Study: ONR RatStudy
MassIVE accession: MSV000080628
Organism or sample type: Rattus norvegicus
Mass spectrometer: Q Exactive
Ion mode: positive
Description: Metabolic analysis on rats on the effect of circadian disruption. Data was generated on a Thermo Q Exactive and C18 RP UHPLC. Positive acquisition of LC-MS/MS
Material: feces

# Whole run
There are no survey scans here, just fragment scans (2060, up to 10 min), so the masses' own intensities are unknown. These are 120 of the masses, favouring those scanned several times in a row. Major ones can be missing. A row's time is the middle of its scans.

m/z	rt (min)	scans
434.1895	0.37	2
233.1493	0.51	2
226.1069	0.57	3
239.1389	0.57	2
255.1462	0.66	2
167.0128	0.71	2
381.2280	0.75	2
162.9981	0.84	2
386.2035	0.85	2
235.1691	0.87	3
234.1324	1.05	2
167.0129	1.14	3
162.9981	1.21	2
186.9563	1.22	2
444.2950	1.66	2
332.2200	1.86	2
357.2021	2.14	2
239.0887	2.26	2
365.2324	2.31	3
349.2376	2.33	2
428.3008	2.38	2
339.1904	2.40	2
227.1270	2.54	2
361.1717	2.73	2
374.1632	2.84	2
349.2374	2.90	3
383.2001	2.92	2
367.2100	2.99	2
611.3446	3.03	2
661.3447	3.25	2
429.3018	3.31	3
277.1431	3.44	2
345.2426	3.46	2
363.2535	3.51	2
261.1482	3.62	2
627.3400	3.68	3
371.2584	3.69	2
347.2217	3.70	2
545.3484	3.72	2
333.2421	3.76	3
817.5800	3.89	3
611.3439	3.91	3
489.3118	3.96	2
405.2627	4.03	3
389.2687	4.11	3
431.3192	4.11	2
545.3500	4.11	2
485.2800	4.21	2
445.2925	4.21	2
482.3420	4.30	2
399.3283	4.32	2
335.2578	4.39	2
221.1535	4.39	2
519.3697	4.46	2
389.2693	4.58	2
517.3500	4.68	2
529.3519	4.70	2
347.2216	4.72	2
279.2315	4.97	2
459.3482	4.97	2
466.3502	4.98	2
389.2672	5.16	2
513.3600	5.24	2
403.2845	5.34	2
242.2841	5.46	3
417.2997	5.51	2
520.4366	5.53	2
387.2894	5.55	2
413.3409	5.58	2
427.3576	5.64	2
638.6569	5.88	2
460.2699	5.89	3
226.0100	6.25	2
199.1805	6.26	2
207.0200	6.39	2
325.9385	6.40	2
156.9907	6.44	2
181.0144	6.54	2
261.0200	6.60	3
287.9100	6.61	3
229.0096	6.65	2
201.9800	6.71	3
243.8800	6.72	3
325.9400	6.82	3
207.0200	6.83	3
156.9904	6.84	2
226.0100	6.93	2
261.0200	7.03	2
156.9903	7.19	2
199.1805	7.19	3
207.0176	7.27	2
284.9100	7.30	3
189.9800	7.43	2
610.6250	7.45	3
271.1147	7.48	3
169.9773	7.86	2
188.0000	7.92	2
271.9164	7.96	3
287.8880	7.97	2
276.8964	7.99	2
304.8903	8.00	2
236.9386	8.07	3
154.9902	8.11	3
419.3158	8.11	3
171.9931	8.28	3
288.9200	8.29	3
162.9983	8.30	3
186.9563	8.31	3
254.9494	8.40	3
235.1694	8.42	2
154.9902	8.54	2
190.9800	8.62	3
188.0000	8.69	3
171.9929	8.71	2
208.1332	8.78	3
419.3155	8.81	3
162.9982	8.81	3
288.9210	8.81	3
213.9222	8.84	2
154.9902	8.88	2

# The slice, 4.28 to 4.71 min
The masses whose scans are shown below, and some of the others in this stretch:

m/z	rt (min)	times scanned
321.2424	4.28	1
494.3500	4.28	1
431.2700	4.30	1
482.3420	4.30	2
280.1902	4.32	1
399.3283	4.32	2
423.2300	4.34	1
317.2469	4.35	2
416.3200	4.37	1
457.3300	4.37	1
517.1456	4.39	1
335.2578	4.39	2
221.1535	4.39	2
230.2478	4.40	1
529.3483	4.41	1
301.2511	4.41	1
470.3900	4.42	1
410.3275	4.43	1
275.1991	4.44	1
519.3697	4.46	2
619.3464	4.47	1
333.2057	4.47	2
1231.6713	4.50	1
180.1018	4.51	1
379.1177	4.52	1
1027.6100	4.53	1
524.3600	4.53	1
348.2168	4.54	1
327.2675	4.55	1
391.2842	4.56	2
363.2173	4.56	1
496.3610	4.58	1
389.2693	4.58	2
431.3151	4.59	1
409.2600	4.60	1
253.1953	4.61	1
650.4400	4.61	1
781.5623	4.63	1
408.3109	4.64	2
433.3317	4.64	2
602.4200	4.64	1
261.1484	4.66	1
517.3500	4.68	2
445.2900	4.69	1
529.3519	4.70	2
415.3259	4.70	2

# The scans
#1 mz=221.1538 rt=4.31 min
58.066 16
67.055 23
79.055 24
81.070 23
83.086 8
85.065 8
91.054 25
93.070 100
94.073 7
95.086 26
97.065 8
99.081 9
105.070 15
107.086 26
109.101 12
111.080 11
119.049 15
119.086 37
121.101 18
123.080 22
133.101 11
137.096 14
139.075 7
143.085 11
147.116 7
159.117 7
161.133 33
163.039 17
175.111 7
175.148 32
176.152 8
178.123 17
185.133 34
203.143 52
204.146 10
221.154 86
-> The ion is C14H21O2+. Estimated probability 1.00.
Assigned peaks: 221.154: C14H21O2+ precursor; 203.143: C14H19O+ (H2O lost); 185.133: C14H17+ (2 H2O lost); 175.148: C13H19+ (CH2O2 lost); 175.111: C12H15O+ (C2H6O lost); 161.133: C12H17+ (C2H4O2 lost); 159.117: C12H15+ (C2H6O2 lost); 147.116: C11H15+ (C3H6O2 lost); 143.085: C11H11+; 139.075: C8H11O2+ (C6H10 lost); 137.096: C9H13O+ (C5H8O lost); 133.101: C10H13+ (C4H8O2 lost); 123.080: C8H11O+ (C6H10O lost); 119.086: C9H11+ (C5H10O2 lost); 119.049: C8H7O+ (C6H14O lost); 111.080: C7H11O+ (C7H10O lost); 109.101: C8H13+ (C6H8O2 lost); 107.086: C8H11+ (C6H10O2 lost); 105.070: C8H9+ (C6H12O2 lost); 99.081: C6H11O+ (C8H10O lost); 97.065: C6H9O+ (C8H12O lost); 95.086: C7H11+ (C7H10O2 lost); 93.070: C7H9+ (C7H12O2 lost); 91.054: C7H7+ (C7H14O2 lost); 85.065: C5H9O+ (C9H12O lost); 83.086: C6H11+ (C8H10O2 lost); 81.070: C6H9+ (C8H12O2 lost); 79.055: C6H7+ (C8H14O2 lost); 67.055: C5H7+ (C9H14O2 lost)

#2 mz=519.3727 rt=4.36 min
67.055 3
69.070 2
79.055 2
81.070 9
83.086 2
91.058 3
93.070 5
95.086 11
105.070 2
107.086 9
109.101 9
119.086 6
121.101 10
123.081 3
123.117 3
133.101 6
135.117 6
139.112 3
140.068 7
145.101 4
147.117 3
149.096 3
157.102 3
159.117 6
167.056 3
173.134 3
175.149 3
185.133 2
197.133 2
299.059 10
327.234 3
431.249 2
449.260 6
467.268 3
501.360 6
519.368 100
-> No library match. No formula scored well. By mass alone: 173.134 C13H17+, 159.117 C12H15+, 157.102 C12H13+, 149.096 C10H13O+, 147.117 C11H15+, 145.101 C11H13+, 135.117 C10H15+, 133.101 C10H13+, 123.117 C9H15+, 123.081 C8H11O+, 119.086 C9H11+, 109.101 C8H13+, 107.086 C8H11+, 105.070 C8H9+, 95.086 C7H11+, 93.070 C7H9+, 83.086 C6H11+, 81.070 C6H9+, 79.055 C6H7+, 69.070 C5H9+, 67.055 C5H7+.

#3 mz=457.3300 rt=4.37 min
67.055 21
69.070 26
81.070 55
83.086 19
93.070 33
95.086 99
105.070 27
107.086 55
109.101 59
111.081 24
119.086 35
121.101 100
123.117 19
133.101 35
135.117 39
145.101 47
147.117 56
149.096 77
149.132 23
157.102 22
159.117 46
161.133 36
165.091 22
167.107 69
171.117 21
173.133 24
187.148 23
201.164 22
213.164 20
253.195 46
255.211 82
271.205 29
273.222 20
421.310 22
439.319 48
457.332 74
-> Tentative composition C29H45O4+. This ion alone may not settle the call. Estimated probability 0.89.
Assigned peaks: 457.332: C29H45O4+ precursor; 439.319: C29H43O3+ (H2O lost); 421.310: C29H41O2+ (2 H2O lost); 273.222: C19H29O+ (C10H16O3 lost); 271.205: C19H27O+ (C10H18O3 lost); 255.211: C19H27+; 253.195: C19H25+; 213.164: C16H21+; 201.164: C15H21+; 187.148: C14H19+; 173.133: C13H17+; 171.117: C13H15+; 167.107: C10H15O2+; 165.091: C10H13O2+; 161.133: C12H17+; 159.117: C12H15+; 157.102: C12H13+; 149.132: C11H17+; 149.096: C10H13O+; 147.117: C11H15+; 145.101: C11H13+; 135.117: C10H15+; 133.101: C10H13+; 123.117: C9H15+; 119.086: C9H11+; 111.081: C7H11O+; 109.101: C8H13+; 107.086: C8H11+; 105.070: C8H9+; 95.086: C7H11+; 93.070: C7H9+; 83.086: C6H11+; 81.070: C6H9+; 69.070: C5H9+; 67.055: C5H7+

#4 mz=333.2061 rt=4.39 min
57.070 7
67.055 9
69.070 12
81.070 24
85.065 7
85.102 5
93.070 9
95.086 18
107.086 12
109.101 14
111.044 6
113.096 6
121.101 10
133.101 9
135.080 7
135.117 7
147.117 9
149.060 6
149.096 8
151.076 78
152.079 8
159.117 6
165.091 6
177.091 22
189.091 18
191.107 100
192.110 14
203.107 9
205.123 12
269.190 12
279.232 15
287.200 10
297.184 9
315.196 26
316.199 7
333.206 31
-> The ion is C20H29O4+. Estimated probability 1.00.
Assigned peaks: 333.206: C20H29O4+ precursor; 315.196: C20H27O3+ (H2O lost); 297.184: C20H25O2+ (2 H2O lost); 287.200: C19H27O2+ (CH2O2 lost); 269.190: C19H25O+ (CH2O2 + H2O lost); 205.123: C13H17O2+ (C7H12O2 lost); 203.107: C13H15O2+ (C7H14O2 lost); 191.107: C12H15O2+ (C8H14O2 lost); 189.091: C12H13O2+ (C8H16O2 lost); 177.091: C11H13O2+ (C9H16O2 lost); 165.091: C10H13O2+ (C10H16O2 lost); 159.117: C12H15+ (C8H14O4 lost); 151.076: C9H11O2+ (C11H18O2 lost); 149.096: C10H13O+ (C10H16O3 lost); 149.060: C9H9O2+ (C11H20O2 lost); 147.117: C11H15+ (C9H14O4 lost); 135.117: C10H15+ (C10H14O4 lost); 135.080: C9H11O+ (C11H18O3 lost); 133.101: C10H13+; 113.096: C7H13O+; 111.044: C6H7O2+; 109.101: C8H13+; 107.086: C8H11+; 95.086: C7H11+; 93.070: C7H9+; 85.102: C6H13+; 85.065: C5H9O+; 81.070: C6H9+; 69.070: C5H9+; 67.055: C5H7+; 57.070: C4H9+

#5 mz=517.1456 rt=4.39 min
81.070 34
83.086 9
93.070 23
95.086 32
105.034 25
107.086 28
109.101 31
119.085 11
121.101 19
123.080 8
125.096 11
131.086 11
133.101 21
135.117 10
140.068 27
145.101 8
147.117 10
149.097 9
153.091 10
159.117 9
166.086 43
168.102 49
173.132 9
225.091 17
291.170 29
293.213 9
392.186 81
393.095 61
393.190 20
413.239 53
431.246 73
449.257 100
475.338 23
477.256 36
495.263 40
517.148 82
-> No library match. No formula scored well. By mass alone: 173.132 C13H17+, 159.117 C12H15+, 149.097 C10H13O+, 147.117 C11H15+, 145.101 C11H13+, 135.117 C10H15+, 133.101 C10H13+, 131.086 C10H11+, 119.085 C9H11+, 109.101 C8H13+, 107.086 C8H11+, 95.086 C7H11+, 93.070 C7H9+, 83.086 C6H11+, 81.070 C6H9+.

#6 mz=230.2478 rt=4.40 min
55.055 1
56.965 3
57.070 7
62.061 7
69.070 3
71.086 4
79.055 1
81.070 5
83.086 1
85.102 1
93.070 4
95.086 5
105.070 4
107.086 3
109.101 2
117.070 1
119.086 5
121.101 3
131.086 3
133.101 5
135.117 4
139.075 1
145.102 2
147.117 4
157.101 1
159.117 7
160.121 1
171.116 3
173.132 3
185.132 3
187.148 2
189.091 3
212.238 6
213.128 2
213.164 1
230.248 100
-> The ion is C14H32NO+.

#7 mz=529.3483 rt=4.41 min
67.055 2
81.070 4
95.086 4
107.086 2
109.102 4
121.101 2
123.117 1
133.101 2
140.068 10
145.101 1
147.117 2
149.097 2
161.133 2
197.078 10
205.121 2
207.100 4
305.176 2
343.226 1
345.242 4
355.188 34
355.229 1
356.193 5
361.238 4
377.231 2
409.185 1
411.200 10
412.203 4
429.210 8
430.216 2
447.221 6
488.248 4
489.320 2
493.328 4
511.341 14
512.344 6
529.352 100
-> Likely formula C30H50O6 ([M+Na]+, ion C30H50NaO6+). Estimated probability 0.97.
Assigned peaks: 529.352: C30H50NaO6+ precursor; 511.341: C30H48NaO5+ (H2O lost); 361.238: C22H33O4+ (C8H17NaO2 lost); 355.188: C20H28NaO4+ (C10H22O2 lost); 305.176: C18H25O4+; 207.100: C10H16NaO3+; 197.078: C8H14NaO4+; 161.133: C12H17+; 149.097: C10H13O+; 147.117: C11H15+; 145.101: C11H13+; 133.101: C10H13+; 123.117: C9H15+; 109.102: C8H13+; 107.086: C8H11+; 95.086: C7H11+; 81.070: C6H9+; 67.055: C5H7+

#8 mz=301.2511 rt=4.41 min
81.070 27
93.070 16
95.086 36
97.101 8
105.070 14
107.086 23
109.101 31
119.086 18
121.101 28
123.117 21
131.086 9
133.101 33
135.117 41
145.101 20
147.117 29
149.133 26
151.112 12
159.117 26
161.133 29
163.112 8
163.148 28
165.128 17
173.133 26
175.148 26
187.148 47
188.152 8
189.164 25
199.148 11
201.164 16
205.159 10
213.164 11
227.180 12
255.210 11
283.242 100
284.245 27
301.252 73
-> The ion is C21H33O+. Estimated probability 1.00.
Assigned peaks: 301.252: C21H33O+ precursor; 283.242: C21H31+ (H2O lost); 255.210: C19H27+ (C2H6O lost); 227.180: C17H23+ (C4H10O lost); 213.164: C16H21+ (C5H12O lost); 205.159: C14H21O+ (C7H12 lost); 201.164: C15H21+ (C6H12O lost); 199.148: C15H19+ (C6H14O lost); 189.164: C14H21+ (C7H12O lost); 187.148: C14H19+ (C7H14O lost); 175.148: C13H19+ (C8H14O lost); 173.133: C13H17+ (C8H16O lost); 165.128: C11H17O+ (C10H16 lost); 163.148: C12H19+ (C9H14O lost); 163.112: C11H15O+ (C10H18 lost); 161.133: C12H17+ (C9H16O lost); 159.117: C12H15+ (C9H18O lost); 151.112: C10H15O+ (C11H18 lost); 149.133: C11H17+ (C10H16O lost); 147.117: C11H15+ (C10H18O lost); 145.101: C11H13+ (C10H20O lost); 135.117: C10H15+ (C11H18O lost); 133.101: C10H13+ (C11H20O lost); 131.086: C10H11+ (C11H22O lost); 123.117: C9H15+ (C12H18O lost); 119.086: C9H11+ (C12H22O lost); 109.101: C8H13+ (C13H20O lost); 107.086: C8H11+ (C13H22O lost); 105.070: C8H9+ (C13H24O lost); 97.101: C7H13+; 95.086: C7H11+; 93.070: C7H9+; 81.070: C6H9+

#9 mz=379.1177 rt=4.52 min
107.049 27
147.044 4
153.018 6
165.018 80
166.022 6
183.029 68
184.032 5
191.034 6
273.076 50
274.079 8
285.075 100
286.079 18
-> Likely formula C22H18O6 ([M+H]+, ion C22H19O6+). Estimated probability 1.00. Class: Diarylheptanoids.
Ranked candidates for C22H18O6 [M+H]+: Phelligrin A, O=C1CC(c2ccc(O)cc2)Oc2cc(O)c(Cc3ccccc3O)c(O)c21: 13%; O=C1CC(c2ccc(O)cc2)Oc2c(Cc3ccccc3O)c(O)cc(O)c21 (in silico): 4%; none of these: 83%
Assigned peaks: 285.075: C16H13O5+ (C6H6O lost); 273.076: C15H13O5+ (C7H6O lost); 191.034: C10H7O4+ (C12H12O2 lost); 183.029: C8H7O5+ (C14H12O lost); 165.018: C8H5O4+; 153.018: C7H5O4+; 147.044: C9H7O2+; 107.049: C7H7O+

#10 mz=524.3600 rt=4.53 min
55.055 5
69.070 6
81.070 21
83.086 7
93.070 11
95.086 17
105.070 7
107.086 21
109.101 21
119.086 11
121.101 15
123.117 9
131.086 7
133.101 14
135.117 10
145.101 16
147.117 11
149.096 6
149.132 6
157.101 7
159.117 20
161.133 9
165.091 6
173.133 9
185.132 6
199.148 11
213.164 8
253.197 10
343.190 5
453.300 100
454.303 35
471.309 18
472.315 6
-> Likely formula C29H46O7 ([M+NH4]+, ion C29H50NO7+). Estimated probability 0.92.
Assigned peaks: 471.309: C29H43O5+ (2 H2O + NH3 lost); 453.300: C29H41O4+; 213.164: C16H21+; 199.148: C15H19+; 185.132: C14H17+; 173.133: C13H17+; 165.091: C10H13O2+; 161.133: C12H17+; 159.117: C12H15+; 157.101: C12H13+; 149.132: C11H17+; 149.096: C10H13O+; 147.117: C11H15+; 145.101: C11H13+; 135.117: C10H15+; 133.101: C10H13+; 131.086: C10H11+; 123.117: C9H15+; 119.086: C9H11+; 109.101: C8H13+; 107.086: C8H11+; 105.070: C8H9+; 95.086: C7H11+; 93.070: C7H9+; 83.086: C6H11+; 81.070: C6H9+; 69.070: C5H9+; 55.055: C4H7+

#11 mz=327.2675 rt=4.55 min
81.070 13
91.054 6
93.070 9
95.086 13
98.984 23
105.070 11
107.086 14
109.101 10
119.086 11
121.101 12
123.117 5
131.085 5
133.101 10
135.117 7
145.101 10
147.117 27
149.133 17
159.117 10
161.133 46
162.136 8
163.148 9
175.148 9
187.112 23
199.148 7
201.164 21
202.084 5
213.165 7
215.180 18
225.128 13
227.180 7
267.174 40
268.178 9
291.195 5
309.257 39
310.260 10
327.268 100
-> The ion is C23H35O+. Estimated probability 0.92.
Ranked candidates: C#CC(C)C1CCC2C3CC=C4CC(O)CCC4(C)C3CCC12C as [M+H]+: 10%; C=C1C=CCC23CCC4C(CCC5CC(O)CCC54C)C2CCC13 as [M+H]+: 9%; C=C=CC(O)C1CCC2C3CCC4CC(O)CCC4(C)C3CCC12C as [M+H-H2O]+: 3%; none of these: 78%
Assigned peaks: 327.268: C23H35O+ precursor; 309.257: C23H33+ (H2O lost); 227.180: C17H23+ (C6H12O lost); 215.180: C16H23+ (C7H12O lost); 213.165: C16H21+ (C7H14O lost); 201.164: C15H21+ (C8H14O lost); 199.148: C15H19+ (C8H16O lost); 187.112: C13H15O+ (C10H20 lost); 175.148: C13H19+ (C10H16O lost); 163.148: C12H19+ (C11H16O lost); 161.133: C12H17+ (C11H18O lost); 159.117: C12H15+ (C11H20O lost); 149.133: C11H17+ (C12H18O lost); 147.117: C11H15+ (C12H20O lost); 145.101: C11H13+ (C12H22O lost); 135.117: C10H15+ (C13H20O lost); 133.101: C10H13+ (C13H22O lost); 131.085: C10H11+ (C13H24O lost); 123.117: C9H15+; 119.086: C9H11+; 109.101: C8H13+; 107.086: C8H11+; 105.070: C8H9+; 95.086: C7H11+; 93.070: C7H9+; 91.054: C7H7+; 81.070: C6H9+

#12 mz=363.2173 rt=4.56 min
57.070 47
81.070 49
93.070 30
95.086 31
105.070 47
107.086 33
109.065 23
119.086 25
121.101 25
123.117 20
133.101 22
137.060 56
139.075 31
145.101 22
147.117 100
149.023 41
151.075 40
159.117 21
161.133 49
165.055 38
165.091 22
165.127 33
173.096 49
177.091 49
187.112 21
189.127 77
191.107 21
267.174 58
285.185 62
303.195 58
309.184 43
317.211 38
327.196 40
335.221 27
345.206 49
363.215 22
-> Likely formula C21H30O5 ([M+H]+, ion C21H31O5+). Estimated probability 0.76.
Assigned peaks: 363.215: C21H31O5+ precursor; 345.206: C21H29O4+ (H2O lost); 335.221: C20H31O4+ (CO lost); 327.196: C21H27O3+ (2 H2O lost); 317.211: C20H29O3+ (CH2O2 lost); 309.184: C21H25O2+ (3 H2O lost); 303.195: C19H27O3+ (C2H4O2 lost); 285.185: C19H25O2+ (C2H6O3 lost); 267.174: C19H23O+; 191.107: C12H15O2+ (C9H16O3 lost); 189.127: C13H17O+ (C8H14O4 lost); 187.112: C13H15O+ (C8H16O4 lost); 177.091: C11H13O2+ (C10H18O3 lost); 173.096: C12H13O+ (C9H18O4 lost); 165.127: C11H17O+ (C10H14O4 lost); 165.091: C10H13O2+ (C11H18O3 lost); 165.055: C9H9O3+ (C12H22O2 lost); 161.133: C12H17+; 159.117: C12H15+; 151.075: C9H11O2+; 149.023: C8H5O3+; 147.117: C11H15+; 145.101: C11H13+; 139.075: C8H11O2+; 137.060: C8H9O2+; 133.101: C10H13+; 123.117: C9H15+; 119.086: C9H11+; 109.065: C7H9O+; 107.086: C8H11+; 105.070: C8H9+; 95.086: C7H11+; 93.070: C7H9+; 81.070: C6H9+; 57.070: C4H9+

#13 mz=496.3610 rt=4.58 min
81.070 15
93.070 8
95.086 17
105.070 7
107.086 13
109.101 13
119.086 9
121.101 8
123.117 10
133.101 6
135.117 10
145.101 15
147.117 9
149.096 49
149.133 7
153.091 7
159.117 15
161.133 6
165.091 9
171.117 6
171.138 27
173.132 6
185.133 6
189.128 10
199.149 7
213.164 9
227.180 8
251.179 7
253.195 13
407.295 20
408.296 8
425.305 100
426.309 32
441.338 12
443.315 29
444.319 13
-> Likely formula C28H46O6 ([M+NH4]+, ion C28H50NO6+). Estimated probability 0.95.
Ranked candidates for C28H46O6 [M+NH4]+: CC(CC=CC(CO)CC(=O)O)C1CCC2C3C(O)CC4CC(O)CCC4(C)C3CC(O)C12C: 14%; CCC1C(O)C2C(CC(O)C3(C)C(C(C)CC4(C(=O)O)CC4O)CCC23)C2(C)CCC(O)CC12: 6%; none of these: 80%
Assigned peaks: 443.315: C28H43O4+ (2 H2O + NH3 lost); 425.305: C28H41O3+; 407.295: C28H39O2+; 253.195: C19H25+; 251.179: C19H23+; 227.180: C17H23+; 213.164: C16H21+; 199.149: C15H19+; 189.128: C13H17O+; 185.133: C14H17+; 173.132: C13H17+; 171.138: C10H19O2+; 171.117: C13H15+; 165.091: C10H13O2+; 161.133: C12H17+; 159.117: C12H15+; 153.091: C9H13O2+; 149.133: C11H17+; 149.096: C10H13O+; 147.117: C11H15+; 145.101: C11H13+; 135.117: C10H15+; 133.101: C10H13+; 123.117: C9H15+; 119.086: C9H11+; 109.101: C8H13+; 107.086: C8H11+; 105.070: C8H9+; 95.086: C7H11+; 93.070: C7H9+; 81.070: C6H9+

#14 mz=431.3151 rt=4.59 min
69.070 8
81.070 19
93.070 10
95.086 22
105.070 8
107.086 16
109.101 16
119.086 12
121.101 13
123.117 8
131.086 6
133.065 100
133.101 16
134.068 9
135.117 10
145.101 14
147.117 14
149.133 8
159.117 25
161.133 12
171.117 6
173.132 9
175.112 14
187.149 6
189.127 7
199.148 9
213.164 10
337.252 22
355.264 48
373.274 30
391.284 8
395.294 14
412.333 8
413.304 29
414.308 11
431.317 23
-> The ion is C27H43O4+. Estimated probability 0.99. Class: Steroids and steroid derivatives.
Assigned peaks: 431.317: C27H43O4+ precursor; 413.304: C27H41O3+ (H2O lost); 395.294: C27H39O2+ (2 H2O lost); 391.284: C24H39O4+ (C3H4 lost); 373.274: C24H37O3+ (C3H6O lost); 355.264: C24H35O2+ (C3H8O2 lost); 337.252: C24H33O+; 213.164: C16H21+; 199.148: C15H19+; 189.127: C13H17O+; 187.149: C14H19+; 175.112: C12H15O+; 173.132: C13H17+; 171.117: C13H15+; 161.133: C12H17+; 159.117: C12H15+; 149.133: C11H17+; 147.117: C11H15+; 145.101: C11H13+; 135.117: C10H15+; 133.101: C10H13+; 133.065: C9H9O+; 131.086: C10H11+; 123.117: C9H15+; 119.086: C9H11+; 109.101: C8H13+; 107.086: C8H11+; 105.070: C8H9+; 95.086: C7H11+; 93.070: C7H9+; 81.070: C6H9+; 69.070: C5H9+

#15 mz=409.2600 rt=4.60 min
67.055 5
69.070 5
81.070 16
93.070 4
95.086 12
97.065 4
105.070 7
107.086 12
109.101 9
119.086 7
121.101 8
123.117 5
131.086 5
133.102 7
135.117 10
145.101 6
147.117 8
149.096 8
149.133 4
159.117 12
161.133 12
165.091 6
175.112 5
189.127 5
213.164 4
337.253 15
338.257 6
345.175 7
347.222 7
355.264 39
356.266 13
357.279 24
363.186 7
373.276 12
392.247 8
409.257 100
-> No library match. No formula scored well. By mass alone: 161.133 C12H17+, 159.117 C12H15+, 149.133 C11H17+, 147.117 C11H15+, 145.101 C11H13+, 135.117 C10H15+, 133.102 C10H13+, 131.086 C10H11+, 123.117 C9H15+, 119.086 C9H11+, 109.101 C8H13+, 107.086 C8H11+, 105.070 C8H9+, 95.086 C7H11+, 93.070 C7H9+, 81.070 C6H9+, 69.070 C5H9+, 67.055 C5H7+.

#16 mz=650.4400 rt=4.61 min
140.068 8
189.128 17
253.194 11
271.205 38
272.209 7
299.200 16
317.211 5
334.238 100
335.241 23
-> Tentative composition C40H60NO6+. This ion alone may not settle the call. Estimated probability 0.68.
Assigned peaks: 334.238: C20H32NO3+; 317.211: C20H29O3+; 299.200: C20H27O2+; 271.205: C19H27O+; 253.194: C19H25+; 189.128: C13H17O+

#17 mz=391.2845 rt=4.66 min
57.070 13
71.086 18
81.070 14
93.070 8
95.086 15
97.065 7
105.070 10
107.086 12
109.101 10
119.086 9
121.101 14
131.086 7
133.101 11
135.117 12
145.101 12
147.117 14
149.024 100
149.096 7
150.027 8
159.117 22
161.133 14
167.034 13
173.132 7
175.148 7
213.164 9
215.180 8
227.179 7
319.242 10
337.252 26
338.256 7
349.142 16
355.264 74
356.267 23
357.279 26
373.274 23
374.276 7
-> The ion is C24H39O4+. Estimated probability 1.00.
Assigned peaks: 373.274: C24H37O3+ (H2O lost); 355.264: C24H35O2+ (2 H2O lost); 337.252: C24H33O+ (3 H2O lost); 319.242: C24H31+; 227.179: C17H23+ (C7H16O4 lost); 215.180: C16H23+ (C8H16O4 lost); 213.164: C16H21+ (C8H18O4 lost); 175.148: C13H19+; 173.132: C13H17+; 167.034: C8H7O4+; 161.133: C12H17+; 159.117: C12H15+; 149.096: C10H13O+; 149.024: C8H5O3+; 147.117: C11H15+; 145.101: C11H13+; 135.117: C10H15+; 133.101: C10H13+; 131.086: C10H11+; 119.086: C9H11+; 109.101: C8H13+; 107.086: C8H11+; 105.070: C8H9+; 97.065: C6H9O+; 95.086: C7H11+; 93.070: C7H9+; 81.070: C6H9+; 71.086: C5H11+; 57.070: C4H9+

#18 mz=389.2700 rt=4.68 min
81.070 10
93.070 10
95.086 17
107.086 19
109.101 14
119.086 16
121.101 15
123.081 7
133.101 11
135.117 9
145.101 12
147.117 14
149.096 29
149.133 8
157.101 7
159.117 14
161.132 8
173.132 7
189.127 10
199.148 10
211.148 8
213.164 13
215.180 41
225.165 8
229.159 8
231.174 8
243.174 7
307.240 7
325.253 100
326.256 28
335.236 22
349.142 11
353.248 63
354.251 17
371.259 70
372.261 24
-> Tentatively 3,12-Diketocholanic acid, CC(CCC(=O)O)C1CCC2C3CCC4CC(=O)CCC4(C)C3CC(=O)C12C or a related isomer (C24H36O4, [M+H]+). Estimated probability 0.52.
Ranked candidates for C24H36O4 [M+H]+: 3,12-Diketocholanic acid, CC(CCC(=O)O)C1CCC2C3CCC4CC(=O)CCC4(C)C3CC(=O)C12C: 40%; 7,12-Dioxo-5beta-cholan-24-oic acid, CC(CCC(=O)O)C1CCC2C3C(=O)CC4CCCCC4(C)C3CC(=O)C12C: 4%; none of these: 56%
Assigned peaks: 371.259: C24H35O3+ (H2O lost); 353.248: C24H33O2+ (2 H2O lost); 335.236: C24H31O+ (3 H2O lost); 325.253: C23H33O+ (CH2O2 + H2O lost); 307.240: C23H31+; 243.174: C17H23O+ (C7H14O3 lost); 231.174: C16H23O+ (C8H14O3 lost); 229.159: C16H21O+ (C8H16O3 lost); 225.165: C17H21+ (C7H16O4 lost); 215.180: C16H23+ (C8H14O4 lost); 213.164: C16H21+ (C8H16O4 lost); 211.148: C16H19+ (C8H18O4 lost); 199.148: C15H19+ (C9H18O4 lost); 189.127: C13H17O+; 173.132: C13H17+; 161.132: C12H17+; 159.117: C12H15+; 157.101: C12H13+; 149.133: C11H17+; 149.096: C10H13O+; 147.117: C11H15+; 145.101: C11H13+; 135.117: C10H15+; 133.101: C10H13+; 123.081: C8H11O+; 119.086: C9H11+; 109.101: C8H13+; 107.086: C8H11+; 95.086: C7H11+; 93.070: C7H9+; 81.070: C6H9+

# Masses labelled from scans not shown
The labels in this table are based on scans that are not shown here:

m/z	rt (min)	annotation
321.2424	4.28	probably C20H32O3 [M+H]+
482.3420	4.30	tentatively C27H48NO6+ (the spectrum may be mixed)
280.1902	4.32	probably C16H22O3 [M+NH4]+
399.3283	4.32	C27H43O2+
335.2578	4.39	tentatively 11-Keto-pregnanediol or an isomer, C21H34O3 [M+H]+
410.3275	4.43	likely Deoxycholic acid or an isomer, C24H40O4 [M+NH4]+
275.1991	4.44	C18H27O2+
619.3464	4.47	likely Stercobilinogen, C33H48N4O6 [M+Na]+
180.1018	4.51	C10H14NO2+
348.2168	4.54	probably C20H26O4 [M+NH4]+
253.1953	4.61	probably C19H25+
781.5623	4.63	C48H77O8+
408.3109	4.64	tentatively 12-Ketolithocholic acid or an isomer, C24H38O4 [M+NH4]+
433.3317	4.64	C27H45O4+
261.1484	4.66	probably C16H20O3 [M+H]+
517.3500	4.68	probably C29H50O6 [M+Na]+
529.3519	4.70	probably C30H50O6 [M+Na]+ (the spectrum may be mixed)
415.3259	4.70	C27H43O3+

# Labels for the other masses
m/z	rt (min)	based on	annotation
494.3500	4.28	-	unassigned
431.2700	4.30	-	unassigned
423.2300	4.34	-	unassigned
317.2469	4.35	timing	probably [M+H-H2O]+ of the molecule that gives 335.2578 (tentatively 11-Keto-pregnanediol or an isomer)
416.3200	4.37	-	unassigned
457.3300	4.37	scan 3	tentatively C29H45O4+
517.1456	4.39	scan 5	unassigned
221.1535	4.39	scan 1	C14H21O2+
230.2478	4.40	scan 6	probably C14H32NO+
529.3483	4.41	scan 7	probably C30H50O6 [M+Na]+
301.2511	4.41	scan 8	C21H33O+
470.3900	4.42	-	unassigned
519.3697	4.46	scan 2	unassigned
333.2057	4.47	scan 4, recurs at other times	C20H29O4+ (perhaps background, or a peak's tail)
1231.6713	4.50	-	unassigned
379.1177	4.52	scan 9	probably C22H18O6 [M+H]+
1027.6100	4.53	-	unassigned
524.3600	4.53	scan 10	probably C29H46O7 [M+NH4]+
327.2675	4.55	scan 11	C23H35O+
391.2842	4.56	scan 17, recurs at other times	C24H39O4+ (perhaps background, or a peak's tail)
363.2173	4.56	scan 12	probably C21H30O5 [M+H]+
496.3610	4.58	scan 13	probably C28H46O6 [M+NH4]+
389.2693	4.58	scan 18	tentatively 3,12-Diketocholanic acid or an isomer, C24H36O4 [M+H]+
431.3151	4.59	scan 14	C27H43O4+
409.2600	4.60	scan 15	unassigned
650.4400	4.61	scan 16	tentatively C40H60NO6+
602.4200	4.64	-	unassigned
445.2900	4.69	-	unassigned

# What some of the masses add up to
- At 4.39 min, 2 masses probably come from one molecule, tentatively 11-Keto-pregnanediol or an isomer (C21H34O3): 335.2578 [M+H]+ and 317.2469 [M+H-H2O]+.